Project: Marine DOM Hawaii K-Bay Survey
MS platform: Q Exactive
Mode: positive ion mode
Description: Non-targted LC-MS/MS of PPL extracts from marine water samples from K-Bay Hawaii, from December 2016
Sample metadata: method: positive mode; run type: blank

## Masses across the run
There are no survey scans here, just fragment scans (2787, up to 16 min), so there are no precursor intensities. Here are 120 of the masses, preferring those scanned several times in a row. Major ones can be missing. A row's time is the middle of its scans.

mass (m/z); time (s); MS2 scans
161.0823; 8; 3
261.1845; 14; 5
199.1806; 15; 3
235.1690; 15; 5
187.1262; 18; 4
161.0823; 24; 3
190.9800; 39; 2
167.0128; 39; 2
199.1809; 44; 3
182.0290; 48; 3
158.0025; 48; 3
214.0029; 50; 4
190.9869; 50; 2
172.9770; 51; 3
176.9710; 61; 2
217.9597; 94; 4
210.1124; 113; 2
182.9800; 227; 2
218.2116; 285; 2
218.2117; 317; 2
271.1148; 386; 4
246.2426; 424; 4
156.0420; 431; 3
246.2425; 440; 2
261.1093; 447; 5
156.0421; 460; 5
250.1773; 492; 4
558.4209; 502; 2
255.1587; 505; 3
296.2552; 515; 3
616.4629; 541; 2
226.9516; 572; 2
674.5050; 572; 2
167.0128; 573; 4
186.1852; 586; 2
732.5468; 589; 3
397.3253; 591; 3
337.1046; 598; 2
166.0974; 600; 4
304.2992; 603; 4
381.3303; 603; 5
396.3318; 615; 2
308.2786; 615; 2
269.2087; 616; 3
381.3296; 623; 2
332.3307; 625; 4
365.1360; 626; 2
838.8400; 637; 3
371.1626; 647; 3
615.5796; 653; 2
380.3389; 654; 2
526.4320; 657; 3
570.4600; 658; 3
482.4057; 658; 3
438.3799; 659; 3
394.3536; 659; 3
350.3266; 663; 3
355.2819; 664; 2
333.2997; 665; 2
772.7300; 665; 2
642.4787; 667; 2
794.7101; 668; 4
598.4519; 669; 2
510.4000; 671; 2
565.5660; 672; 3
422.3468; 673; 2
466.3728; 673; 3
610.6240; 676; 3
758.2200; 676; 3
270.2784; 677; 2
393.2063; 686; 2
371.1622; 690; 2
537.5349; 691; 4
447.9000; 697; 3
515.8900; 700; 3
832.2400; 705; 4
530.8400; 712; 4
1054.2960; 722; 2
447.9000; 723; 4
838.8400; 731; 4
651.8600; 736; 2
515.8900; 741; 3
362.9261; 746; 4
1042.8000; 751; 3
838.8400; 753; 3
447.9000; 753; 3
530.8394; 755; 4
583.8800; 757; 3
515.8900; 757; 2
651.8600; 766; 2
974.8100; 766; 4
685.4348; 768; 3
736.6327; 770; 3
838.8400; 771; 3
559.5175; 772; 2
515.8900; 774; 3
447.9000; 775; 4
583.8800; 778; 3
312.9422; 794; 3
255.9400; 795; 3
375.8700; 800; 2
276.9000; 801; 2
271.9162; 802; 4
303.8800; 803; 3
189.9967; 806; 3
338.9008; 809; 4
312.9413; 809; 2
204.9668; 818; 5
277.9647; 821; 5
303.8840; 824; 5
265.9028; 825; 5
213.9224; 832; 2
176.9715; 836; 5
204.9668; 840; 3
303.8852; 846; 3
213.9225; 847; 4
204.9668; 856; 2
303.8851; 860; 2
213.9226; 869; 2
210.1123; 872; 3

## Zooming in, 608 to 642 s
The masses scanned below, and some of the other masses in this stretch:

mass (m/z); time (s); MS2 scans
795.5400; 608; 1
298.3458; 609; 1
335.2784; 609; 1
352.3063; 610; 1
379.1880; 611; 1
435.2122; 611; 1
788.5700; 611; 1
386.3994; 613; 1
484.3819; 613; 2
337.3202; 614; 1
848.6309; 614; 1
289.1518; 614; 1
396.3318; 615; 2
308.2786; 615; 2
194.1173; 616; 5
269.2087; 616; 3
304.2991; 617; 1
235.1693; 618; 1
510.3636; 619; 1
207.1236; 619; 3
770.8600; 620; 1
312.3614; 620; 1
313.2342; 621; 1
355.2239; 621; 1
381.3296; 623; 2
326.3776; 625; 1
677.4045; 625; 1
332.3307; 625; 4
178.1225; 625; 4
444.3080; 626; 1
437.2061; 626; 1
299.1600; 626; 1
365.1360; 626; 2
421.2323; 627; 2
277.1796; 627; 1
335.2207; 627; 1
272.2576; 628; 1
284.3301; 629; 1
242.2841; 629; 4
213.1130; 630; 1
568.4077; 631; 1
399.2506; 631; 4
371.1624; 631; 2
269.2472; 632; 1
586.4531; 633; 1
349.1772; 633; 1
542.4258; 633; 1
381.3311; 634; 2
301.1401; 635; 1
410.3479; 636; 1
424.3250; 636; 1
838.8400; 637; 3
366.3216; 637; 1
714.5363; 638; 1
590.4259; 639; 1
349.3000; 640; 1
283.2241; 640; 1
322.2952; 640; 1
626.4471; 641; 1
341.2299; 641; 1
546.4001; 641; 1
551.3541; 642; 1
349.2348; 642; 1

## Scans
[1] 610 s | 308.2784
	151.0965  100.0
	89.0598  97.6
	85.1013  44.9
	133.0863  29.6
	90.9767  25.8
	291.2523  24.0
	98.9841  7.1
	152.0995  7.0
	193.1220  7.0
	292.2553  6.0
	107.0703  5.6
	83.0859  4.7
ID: Ion C16H38NO4+, likely [M+NH4]+ of C16H34O4; structure open. Confidence 0.96. Class: Organooxygen compounds.
Chance of each structure for C16H34O4 [M+NH4]+:
2-[2-(2-decoxyethoxy)ethoxy]ethanol, CCCCCCCCCCOCCOCCOCCO 49%
2-[2-[2-(8-methylnonoxy)ethoxy]ethoxy]ethanol, CC(C)CCCCCCCOCCOCCOCCO 14%
2-[2-[2-(3-methylnonoxy)ethoxy]ethoxy]ethanol, CCCCCCC(C)CCOCCOCCOCCO 6%
2-[2-[2-(7-methylnonoxy)ethoxy]ethoxy]ethanol, CCC(C)CCCCCCOCCOCCOCCO 4%
not listed 27%
Annotated peaks:
m/z 83.0859 C6H11+
m/z 85.1013 C6H13+
m/z 107.0703 C4H11O3+
m/z 151.0965 C6H15O4+ loss of C10H23N
m/z 291.2523 C16H35O4+ loss of NH3

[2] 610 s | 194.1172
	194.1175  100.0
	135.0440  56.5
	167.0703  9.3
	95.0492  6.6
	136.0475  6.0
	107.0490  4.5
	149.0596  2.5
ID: The ion is C11H16NO2+. Confidence 0.99.
Annotated peaks:
m/z 95.0492 C6H7O+ loss of C5H9NO
m/z 107.0490 C7H7O+ loss of C4H9NO
m/z 135.0440 C8H7O2+ loss of C3H9N
m/z 149.0596 C9H9O2+ loss of C2H7N
m/z 194.1175 C11H16NO2+ precursor

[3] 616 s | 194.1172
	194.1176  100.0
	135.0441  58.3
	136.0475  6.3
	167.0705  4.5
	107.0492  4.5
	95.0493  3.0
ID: The ion is C11H16NO2+. Confidence 0.99.
Annotated peaks:
m/z 95.0493 C6H7O+ loss of C5H9NO
m/z 107.0492 C7H7O+ loss of C4H9NO
m/z 135.0441 C8H7O2+ loss of C3H9N
m/z 194.1176 C11H16NO2+ precursor

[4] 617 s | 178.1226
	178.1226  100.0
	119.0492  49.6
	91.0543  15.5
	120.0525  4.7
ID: The ion is C11H16NO+. Confidence 1.00.
Annotated peaks:
m/z 91.0543 C7H7+ loss of C4H9NO
m/z 119.0492 C8H7O+ loss of C3H9N
m/z 178.1226 C11H16NO+ precursor

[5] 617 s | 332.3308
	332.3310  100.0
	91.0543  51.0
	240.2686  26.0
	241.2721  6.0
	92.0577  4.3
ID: Benzyl-dimethyl-tetradecylammonium, CCCCCCCCCCCCCC[N+](C)(C)Cc1ccccc1 or a close isomer (C23H42N, [M]+). Confidence 0.96. Class: Benzene and substituted derivatives.
Annotated peaks:
m/z 91.0543 C7H7+
m/z 240.2686 C16H34N+ loss of C7H8
m/z 332.3310 C23H42N+ precursor

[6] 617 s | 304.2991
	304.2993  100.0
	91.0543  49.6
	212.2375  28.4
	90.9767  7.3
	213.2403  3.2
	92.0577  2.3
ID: Benzododecinium, CCCCCCCCCCCC[N+](C)(C)Cc1ccccc1 or a close isomer (C21H38N, [M]+). Confidence 0.92. Class: Benzene and substituted derivatives.
Annotated peaks:
m/z 91.0543 C7H7+
m/z 212.2375 C14H30N+ loss of C7H8
m/z 304.2993 C21H38N+ precursor

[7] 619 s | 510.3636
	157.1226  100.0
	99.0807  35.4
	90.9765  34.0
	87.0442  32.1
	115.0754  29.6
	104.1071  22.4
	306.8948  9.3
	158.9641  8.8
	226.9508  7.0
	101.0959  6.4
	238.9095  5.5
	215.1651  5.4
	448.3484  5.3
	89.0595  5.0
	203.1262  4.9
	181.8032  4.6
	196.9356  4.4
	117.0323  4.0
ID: The ion is C25H52NO9+. Confidence 0.92.
Annotated peaks:
m/z 87.0442 C4H7O2+
m/z 89.0595 C4H9O2+
m/z 99.0807 C6H11O+
m/z 101.0959 C6H13O+
m/z 115.0754 C6H11O2+
m/z 157.1226 C9H17O2+
m/z 215.1651 C12H23O3+

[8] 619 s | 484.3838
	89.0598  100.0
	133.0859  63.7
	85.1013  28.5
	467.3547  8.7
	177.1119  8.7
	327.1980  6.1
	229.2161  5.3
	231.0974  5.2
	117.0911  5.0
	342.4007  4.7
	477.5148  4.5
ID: Ion C24H54NO8+, likely [M+NH4]+ of C24H50O8; structure open. Confidence 0.97. Class: Organooxygen compounds.
Chance of each structure for C24H50O8 [M+NH4]+:
CCCCCCCCCCOCCOCCOCCOCCOCCOCCOCCO 49%
CC(C)CCCCCCCOCCOCCOCCOCCOCCOCCOCCO 4%
not listed 47%
Annotated peaks:
m/z 85.1013 C6H13+
m/z 89.0598 C4H9O2+
m/z 117.0911 C6H13O2+
m/z 133.0859 C6H13O3+
m/z 177.1119 C8H17O4+
m/z 229.2161 C14H29O2+

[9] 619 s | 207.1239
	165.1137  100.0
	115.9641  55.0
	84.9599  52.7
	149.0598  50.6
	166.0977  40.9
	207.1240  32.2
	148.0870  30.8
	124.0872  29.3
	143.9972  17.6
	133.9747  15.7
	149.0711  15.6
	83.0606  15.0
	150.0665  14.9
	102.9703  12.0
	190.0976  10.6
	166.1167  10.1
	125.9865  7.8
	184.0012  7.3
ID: The ion is C10H15N4O+. Confidence 0.96.
Annotated peaks:
m/z 83.0606 C4H7N2+ loss of C6H8N2O
m/z 124.0872 C6H10N3+ loss of C4H5NO
m/z 148.0870 C8H10N3+ loss of C2H5NO
m/z 149.0711 C8H9N2O+ loss of C2H6N2
m/z 150.0665 C7H8N3O+ loss of C3H7N
m/z 165.1137 C8H13N4+ loss of C2H2O
m/z 166.0977 C8H12N3O+ loss of C2H3N
m/z 190.0976 C10H12N3O+ loss of NH3
m/z 207.1240 C10H15N4O+ precursor

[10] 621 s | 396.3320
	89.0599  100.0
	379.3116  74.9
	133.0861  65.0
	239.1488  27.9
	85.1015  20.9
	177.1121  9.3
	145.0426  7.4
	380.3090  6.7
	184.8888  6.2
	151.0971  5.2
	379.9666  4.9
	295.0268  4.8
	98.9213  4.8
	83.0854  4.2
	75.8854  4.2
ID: Ion C20H46NO6+, likely [M+NH4]+ of C20H42O6; structure open. Confidence 0.98. Class: Organooxygen compounds.
Chance of each structure for C20H42O6 [M+NH4]+:
2-[2-[2-[2-(2-decoxyethoxy)ethoxy]ethoxy]ethoxy]ethanol, CCCCCCCCCCOCCOCCOCCOCCOCCO 45%
CCCCCCC(C)CCOCCOCCOCCOCCOCCO 7%
CCC(C)CCCCCCOCCOCCOCCOCCOCCO 6%
CC(C)CCCC(C)CCOCCOCCOCCOCCOCCO 5%
CC(C)CCCCCCCOCCOCCOCCOCCOCCO 3%
not listed 34%
Annotated peaks:
m/z 83.0854 C6H11+
m/z 85.1015 C6H13+
m/z 89.0599 C4H9O2+
m/z 133.0861 C6H13O3+
m/z 151.0971 C6H15O4+
m/z 177.1121 C8H17O4+
m/z 239.1488 C10H23O6+ loss of C10H23N

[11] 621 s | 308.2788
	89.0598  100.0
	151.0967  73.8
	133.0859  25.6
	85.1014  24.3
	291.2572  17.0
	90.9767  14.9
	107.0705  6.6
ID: Ion C16H38NO4+, likely [M+NH4]+ of C16H34O4; structure open. Confidence 0.96. Class: Organooxygen compounds.
Chance of each structure for C16H34O4 [M+NH4]+:
2-[2-(2-decoxyethoxy)ethoxy]ethanol, CCCCCCCCCCOCCOCCOCCO 49%
2-[2-[2-(8-methylnonoxy)ethoxy]ethoxy]ethanol, CC(C)CCCCCCCOCCOCCOCCO 14%
2-[2-[2-(3-methylnonoxy)ethoxy]ethoxy]ethanol, CCCCCCC(C)CCOCCOCCOCCO 6%
2-[2-[2-(7-methylnonoxy)ethoxy]ethoxy]ethanol, CCC(C)CCCCCCOCCOCCOCCO 4%
not listed 27%
Annotated peaks:
m/z 85.1014 C6H13+
m/z 107.0705 C4H11O3+
m/z 151.0967 C6H15O4+ loss of C10H23N

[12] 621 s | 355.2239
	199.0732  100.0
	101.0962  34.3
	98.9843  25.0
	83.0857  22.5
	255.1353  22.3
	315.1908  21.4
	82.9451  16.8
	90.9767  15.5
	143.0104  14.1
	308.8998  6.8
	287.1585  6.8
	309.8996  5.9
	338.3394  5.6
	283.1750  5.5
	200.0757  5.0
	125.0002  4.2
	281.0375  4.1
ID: Ion C16H36O6P+, likely [M+H]+ of C16H35O6P; structure open. Confidence 0.94. Class: Organic phosphoric acids and derivatives.
Chance of each structure for C16H35O6P [M+H]+:
CCCCOCCOP(=O)(OCCCC)OCCOCCCC (in silico) 22%
not listed 78%
Annotated peaks:
m/z 83.0857 C6H11+
m/z 98.9843 H4O4P+
m/z 101.0962 C6H13O+
m/z 125.0002 C2H6O4P+
m/z 143.0104 C2H8O5P+
m/z 199.0732 C6H16O5P+ loss of C10H20O
m/z 255.1353 C10H24O5P+ loss of C6H12O

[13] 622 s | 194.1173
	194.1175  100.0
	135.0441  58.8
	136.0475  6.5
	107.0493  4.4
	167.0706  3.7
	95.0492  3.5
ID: The ion is C11H16NO2+. Confidence 0.99.
Annotated peaks:
m/z 95.0492 C6H7O+ loss of C5H9NO
m/z 107.0493 C7H7O+ loss of C4H9NO
m/z 135.0441 C8H7O2+ loss of C3H9N
m/z 194.1175 C11H16NO2+ precursor

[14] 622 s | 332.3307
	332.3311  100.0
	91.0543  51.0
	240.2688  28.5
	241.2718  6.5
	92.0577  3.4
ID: Benzyl-dimethyl-tetradecylammonium, CCCCCCCCCCCCCC[N+](C)(C)Cc1ccccc1 or a close isomer (C23H42N, [M]+). Confidence 0.93. Class: Benzene and substituted derivatives.
Annotated peaks:
m/z 91.0543 C7H7+
m/z 240.2688 C16H34N+ loss of C7H8
m/z 332.3311 C23H42N+ precursor

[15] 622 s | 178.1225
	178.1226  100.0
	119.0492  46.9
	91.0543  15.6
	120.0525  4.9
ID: The ion is C11H16NO+. Confidence 1.00.
Annotated peaks:
m/z 91.0543 C7H7+ loss of C4H9NO
m/z 119.0492 C8H7O+ loss of C3H9N
m/z 178.1226 C11H16NO+ precursor

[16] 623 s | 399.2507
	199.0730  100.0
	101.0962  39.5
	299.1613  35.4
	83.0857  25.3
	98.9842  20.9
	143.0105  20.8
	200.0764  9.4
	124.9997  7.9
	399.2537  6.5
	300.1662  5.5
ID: C18H39O7P, [M+H]+: Tri(butoxyethyl)phosphate or an isomer (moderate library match). C(COP(=O)(OCCOCCCC)OCCOCCCC)OCCCC. Compound class: Organic phosphoric acids and derivatives.
Annotated peaks:
m/z 83.0857 C6H11+
m/z 98.9842 H4O4P+
m/z 101.0962 C6H13O+
m/z 124.9997 C2H6O4P+
m/z 143.0105 C2H8O5P+
m/z 199.0730 C6H16O5P+
m/z 299.1613 C12H28O6P+ loss of C6H12O
m/z 399.2537 C18H40O7P+ precursor

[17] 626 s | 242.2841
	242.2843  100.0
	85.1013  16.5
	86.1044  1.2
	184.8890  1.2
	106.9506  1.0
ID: The ion is C16H36N+. Confidence 1.00. Class: Organonitrogen compounds.
Annotated peaks:
m/z 85.1013 C6H13+ loss of C10H23N
m/z 242.2843 C16H36N+ precursor

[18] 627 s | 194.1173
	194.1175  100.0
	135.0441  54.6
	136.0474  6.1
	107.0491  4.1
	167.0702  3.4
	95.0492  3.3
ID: The ion is C11H16NO2+. Confidence 0.99.
Annotated peaks:
m/z 95.0492 C6H7O+ loss of C5H9NO
m/z 107.0491 C7H7O+ loss of C4H9NO
m/z 135.0441 C8H7O2+ loss of C3H9N
m/z 194.1175 C11H16NO2+ precursor

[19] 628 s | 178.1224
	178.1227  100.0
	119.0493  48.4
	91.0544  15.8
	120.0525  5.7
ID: The ion is C11H16NO+. Confidence 0.96.
Annotated peaks:
m/z 91.0544 C7H7+ loss of C4H9NO
m/z 119.0493 C8H7O+ loss of C3H9N
m/z 178.1227 C11H16NO+ precursor

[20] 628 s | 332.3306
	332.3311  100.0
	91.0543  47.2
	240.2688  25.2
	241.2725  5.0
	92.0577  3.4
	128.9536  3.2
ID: Benzyl-dimethyl-tetradecylammonium, CCCCCCCCCCCCCC[N+](C)(C)Cc1ccccc1 or a close isomer (C23H42N, [M]+). Confidence 0.92. Class: Benzene and substituted derivatives.
Annotated peaks:
m/z 91.0543 C7H7+
m/z 240.2688 C16H34N+ loss of C7H8
m/z 332.3311 C23H42N+ precursor

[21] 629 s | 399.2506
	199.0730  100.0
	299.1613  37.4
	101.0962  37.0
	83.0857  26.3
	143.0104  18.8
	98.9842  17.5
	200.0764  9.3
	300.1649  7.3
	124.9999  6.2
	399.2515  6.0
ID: Neutral formula C18H39O7P ([M+H]+); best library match Tri(butoxyethyl)phosphate, SMILES CCCCOCCOP(=O)(OCCOCCCC)OCCOCCCC. (Organic acids and derivatives / Organic phosphoric acids and derivatives).
Annotated peaks:
m/z 83.0857 C6H11+
m/z 98.9842 H4O4P+
m/z 101.0962 C6H13O+ (*CCOCCCC)
m/z 124.9999 C2H6O4P+
m/z 143.0104 C2H8O5P+
m/z 199.0730 C6H16O5P+
m/z 299.1613 C12H28O6P+ (*OP(=O)(OCCOCCCC)OCCOCCCC)
m/z 399.2515 C18H40O7P+ precursor

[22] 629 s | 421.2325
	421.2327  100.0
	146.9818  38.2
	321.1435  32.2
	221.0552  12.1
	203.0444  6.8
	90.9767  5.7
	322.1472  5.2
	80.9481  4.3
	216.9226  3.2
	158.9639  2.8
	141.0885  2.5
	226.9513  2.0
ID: Ion C18H39NaO7P+, likely [M+Na]+ of C18H39O7P; structure open. Confidence 0.98. Class: Organic phosphoric acids and derivatives.
Chance of each structure for C18H39O7P [M+Na]+:
Tri(butoxyethyl)phosphate, CCCCOCCOP(=O)(OCCOCCCC)OCCOCCCC 17%
not listed 83%
Annotated peaks:
m/z 141.0885 C6H14NaO2+
m/z 146.9818 C2H5NaO4P+
m/z 203.0444 C6H13NaO4P+
m/z 221.0552 C6H15NaO5P+
m/z 321.1435 C12H27NaO6P+ loss of C6H12O
m/z 421.2327 C18H39NaO7P+ precursor

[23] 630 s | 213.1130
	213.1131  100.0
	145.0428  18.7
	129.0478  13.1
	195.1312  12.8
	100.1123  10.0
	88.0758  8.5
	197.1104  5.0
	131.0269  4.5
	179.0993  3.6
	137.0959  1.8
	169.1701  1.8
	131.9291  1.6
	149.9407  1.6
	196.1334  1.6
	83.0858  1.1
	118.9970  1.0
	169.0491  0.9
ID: Ion formula probably C12H13N4+. Another ion of the same compound would help confirm this.

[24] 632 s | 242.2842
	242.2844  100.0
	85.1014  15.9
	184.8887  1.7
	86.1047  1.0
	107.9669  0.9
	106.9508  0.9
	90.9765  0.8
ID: The ion is C16H36N+. Confidence 0.99. Class: Organonitrogen compounds.
Annotated peaks:
m/z 85.1014 C6H13+ loss of C10H23N
m/z 242.2844 C16H36N+ precursor

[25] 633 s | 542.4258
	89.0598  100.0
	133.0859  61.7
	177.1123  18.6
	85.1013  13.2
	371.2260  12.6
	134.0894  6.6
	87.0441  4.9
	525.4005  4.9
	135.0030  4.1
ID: Ion C27H60NO9+, likely [M+NH4]+ of C27H56O9; structure open. Confidence 0.97. Class: Organooxygen compounds.
Chance of each structure for C27H56O9 [M+NH4]+:
CCCCCCCCCCCOCCOCCOCCOCCOCCOCCOCCOCCO 18%
CCCCCCCCCC(C)OCCOCCOCCOCCOCCOCCOCCOCCO (in silico) 10%
CCCCCCCCC(CC)OCCOCCOCCOCCOCCOCCOCCOCCO (in silico) 4%
not listed 68%
Annotated peaks:
m/z 85.1013 C6H13+
m/z 87.0441 C4H7O2+
m/z 89.0598 C4H9O2+
m/z 133.0859 C6H13O3+
m/z 177.1123 C8H17O4+
m/z 371.2260 C16H35O9+ loss of C11H25N
m/z 525.4005 C27H57O9+ loss of NH3

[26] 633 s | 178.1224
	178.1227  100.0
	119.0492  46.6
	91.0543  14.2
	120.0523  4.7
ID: The ion is C11H16NO+. Confidence 0.96.
Annotated peaks:
m/z 91.0543 C7H7+ loss of C4H9NO
m/z 119.0492 C8H7O+ loss of C3H9N
m/z 178.1227 C11H16NO+ precursor

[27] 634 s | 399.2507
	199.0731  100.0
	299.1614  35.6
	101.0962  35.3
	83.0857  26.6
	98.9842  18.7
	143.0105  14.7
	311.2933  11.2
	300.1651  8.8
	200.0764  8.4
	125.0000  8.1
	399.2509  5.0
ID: [M+H]+ of C18H39O7P. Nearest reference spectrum Tri(butoxyethyl)phosphate, CCCCOCCOP(=O)(OCCOCCCC)OCCOCCCC; the fit is partial, so an isomer is as likely. Class: Organic acids and derivatives > Organic phosphoric acids and derivatives.
Annotated peaks:
m/z 83.0857 C6H11+
m/z 98.9842 H4O4P+
m/z 101.0962 C6H13O+
m/z 125.0000 C2H6O4P+
m/z 143.0105 C2H8O5P+
m/z 199.0731 C6H16O5P+
m/z 299.1614 C12H28O6P+ loss of C6H12O
m/z 399.2509 C18H40O7P+ precursor

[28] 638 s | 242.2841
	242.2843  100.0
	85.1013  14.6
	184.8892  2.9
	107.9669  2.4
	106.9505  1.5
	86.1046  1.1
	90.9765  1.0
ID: The ion is C16H36N+. Confidence 0.99. Class: Organonitrogen compounds.
Annotated peaks:
m/z 85.1013 C6H13+ loss of C10H23N
m/z 242.2843 C16H36N+ precursor

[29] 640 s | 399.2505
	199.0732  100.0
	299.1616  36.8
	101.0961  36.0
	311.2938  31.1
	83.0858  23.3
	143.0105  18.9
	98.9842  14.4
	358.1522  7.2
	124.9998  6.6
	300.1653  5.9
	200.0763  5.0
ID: [M+H]+ of C18H39O7P. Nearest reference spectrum Tri(butoxyethyl)phosphate, CCCCOCCOP(=O)(OCCOCCCC)OCCOCCCC; the fit is partial, so an isomer is as likely. Compound class: Organic phosphoric acids and derivatives.
Annotated peaks:
m/z 83.0858 C6H11+
m/z 98.9842 H4O4P+
m/z 101.0961 C6H13O+
m/z 124.9998 C2H6O4P+
m/z 143.0105 C2H8O5P+
m/z 199.0732 C6H16O5P+
m/z 299.1616 C12H28O6P+ loss of C6H12O

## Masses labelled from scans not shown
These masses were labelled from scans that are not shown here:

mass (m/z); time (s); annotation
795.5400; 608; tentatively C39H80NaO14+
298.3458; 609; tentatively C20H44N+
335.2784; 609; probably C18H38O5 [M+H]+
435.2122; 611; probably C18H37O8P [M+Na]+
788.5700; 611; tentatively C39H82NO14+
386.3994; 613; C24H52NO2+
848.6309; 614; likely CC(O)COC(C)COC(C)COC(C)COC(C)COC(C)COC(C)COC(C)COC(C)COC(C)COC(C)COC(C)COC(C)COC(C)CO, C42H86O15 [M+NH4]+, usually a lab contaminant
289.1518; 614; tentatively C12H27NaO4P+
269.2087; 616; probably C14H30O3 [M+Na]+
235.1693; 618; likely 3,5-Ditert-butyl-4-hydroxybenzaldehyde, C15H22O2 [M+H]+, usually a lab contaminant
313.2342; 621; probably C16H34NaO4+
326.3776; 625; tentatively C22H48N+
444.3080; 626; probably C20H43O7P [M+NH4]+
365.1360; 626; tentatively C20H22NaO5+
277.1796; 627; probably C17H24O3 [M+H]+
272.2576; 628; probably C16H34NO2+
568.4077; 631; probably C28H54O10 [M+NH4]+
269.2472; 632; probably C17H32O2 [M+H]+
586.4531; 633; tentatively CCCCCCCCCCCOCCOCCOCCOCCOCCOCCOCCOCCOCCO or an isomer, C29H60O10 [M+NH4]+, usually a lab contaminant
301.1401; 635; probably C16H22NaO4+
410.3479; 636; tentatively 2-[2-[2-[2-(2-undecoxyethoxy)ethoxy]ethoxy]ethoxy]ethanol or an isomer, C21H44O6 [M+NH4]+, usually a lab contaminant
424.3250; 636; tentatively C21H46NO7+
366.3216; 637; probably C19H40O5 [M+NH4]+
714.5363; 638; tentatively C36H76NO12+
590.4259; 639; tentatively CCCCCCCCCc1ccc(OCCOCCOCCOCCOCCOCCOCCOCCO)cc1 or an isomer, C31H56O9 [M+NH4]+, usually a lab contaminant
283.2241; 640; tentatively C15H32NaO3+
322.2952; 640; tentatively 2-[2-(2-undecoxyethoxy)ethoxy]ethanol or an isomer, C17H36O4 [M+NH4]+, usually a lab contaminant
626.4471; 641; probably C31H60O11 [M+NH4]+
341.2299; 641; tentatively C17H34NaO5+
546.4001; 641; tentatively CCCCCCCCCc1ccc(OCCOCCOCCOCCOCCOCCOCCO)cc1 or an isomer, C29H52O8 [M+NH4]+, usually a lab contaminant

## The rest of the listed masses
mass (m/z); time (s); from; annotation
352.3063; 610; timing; probably [M+NH4]+ of the molecule that gives 335.2784 (C18H38O5)
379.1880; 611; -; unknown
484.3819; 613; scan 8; probably C24H50O8 [M+NH4]+
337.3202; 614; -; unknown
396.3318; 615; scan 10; probably C20H42O6 [M+NH4]+
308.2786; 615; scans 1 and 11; probably C16H34O4 [M+NH4]+
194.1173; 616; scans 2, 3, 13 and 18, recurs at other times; C11H16NO2+ (perhaps background, or a peak's tail)
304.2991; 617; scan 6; Benzododecinium or an isomer, C21H38N [M]+, usually a lab contaminant
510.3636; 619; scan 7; C25H52NO9+
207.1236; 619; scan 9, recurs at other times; C10H15N4O+ (perhaps background, or a peak's tail)
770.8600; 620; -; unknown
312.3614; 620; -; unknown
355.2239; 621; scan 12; probably C16H35O6P [M+H]+
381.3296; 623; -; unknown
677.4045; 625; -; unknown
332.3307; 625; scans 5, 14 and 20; Benzyl-dimethyl-tetradecylammonium or an isomer, C23H42N [M]+, usually a lab contaminant
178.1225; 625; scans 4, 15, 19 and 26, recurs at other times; C11H16NO+ (perhaps background, or a peak's tail)
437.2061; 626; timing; probably [M+K]+ of the molecule that gives 421.2323 (C18H39O7P)
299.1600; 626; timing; probably [M+Na]+ of the molecule that gives 277.1796 (C17H24O3)
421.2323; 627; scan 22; probably C18H39O7P [M+Na]+
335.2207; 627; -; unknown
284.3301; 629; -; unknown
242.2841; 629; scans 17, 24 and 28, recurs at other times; C16H36N+ (perhaps background, or a peak's tail)
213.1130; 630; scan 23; tentatively C12H13N4+
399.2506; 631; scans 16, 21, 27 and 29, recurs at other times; putatively Tri(butoxyethyl)phosphate, C18H39O7P [M+H]+, usually a lab contaminant (perhaps background, or a peak's tail)
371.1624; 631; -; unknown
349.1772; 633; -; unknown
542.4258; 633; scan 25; probably C27H56O9 [M+NH4]+
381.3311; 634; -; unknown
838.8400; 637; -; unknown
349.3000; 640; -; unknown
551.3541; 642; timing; probably [M+Na]+ of the molecule that gives 546.4001 (tentatively CCCCCCCCCc1ccc(OCCOCCOCCOCCOCCOCCOCCO)cc1 or an isomer), usually a lab contaminant
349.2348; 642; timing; probably [M+2Na-H]+ of the molecule that gives 322.2952 (tentatively 2-[2-(2-undecoxyethoxy)ethoxy]ethanol or an isomer), usually a lab contaminant

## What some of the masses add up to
- At 609 s, 2 masses probably come from one molecule, C18H38O5: 335.2784 [M+H]+ and 352.3063 [M+NH4]+.
- At 627 s, 2 masses probably come from one molecule, C18H39O7P: 421.2323 [M+Na]+ and 437.2061 [M+K]+.
- At 627 s, 2 masses probably come from one molecule, C17H24O3: 277.1796 [M+H]+ and 299.1600 [M+Na]+.
- At 640 s, 2 masses probably come from one molecule, tentatively 2-[2-(2-undecoxyethoxy)ethoxy]ethanol or an isomer (C17H36O4), usually a lab contaminant: 322.2952 [M+NH4]+ and 349.2348 [M+2Na-H]+.
- At 641 s, 2 masses probably come from one molecule, tentatively CCCCCCCCCc1ccc(OCCOCCOCCOCCOCCOCCOCCO)cc1 or an isomer (C29H52O8), usually a lab contaminant: 546.4001 [M+NH4]+ and 551.3541 [M+Na]+.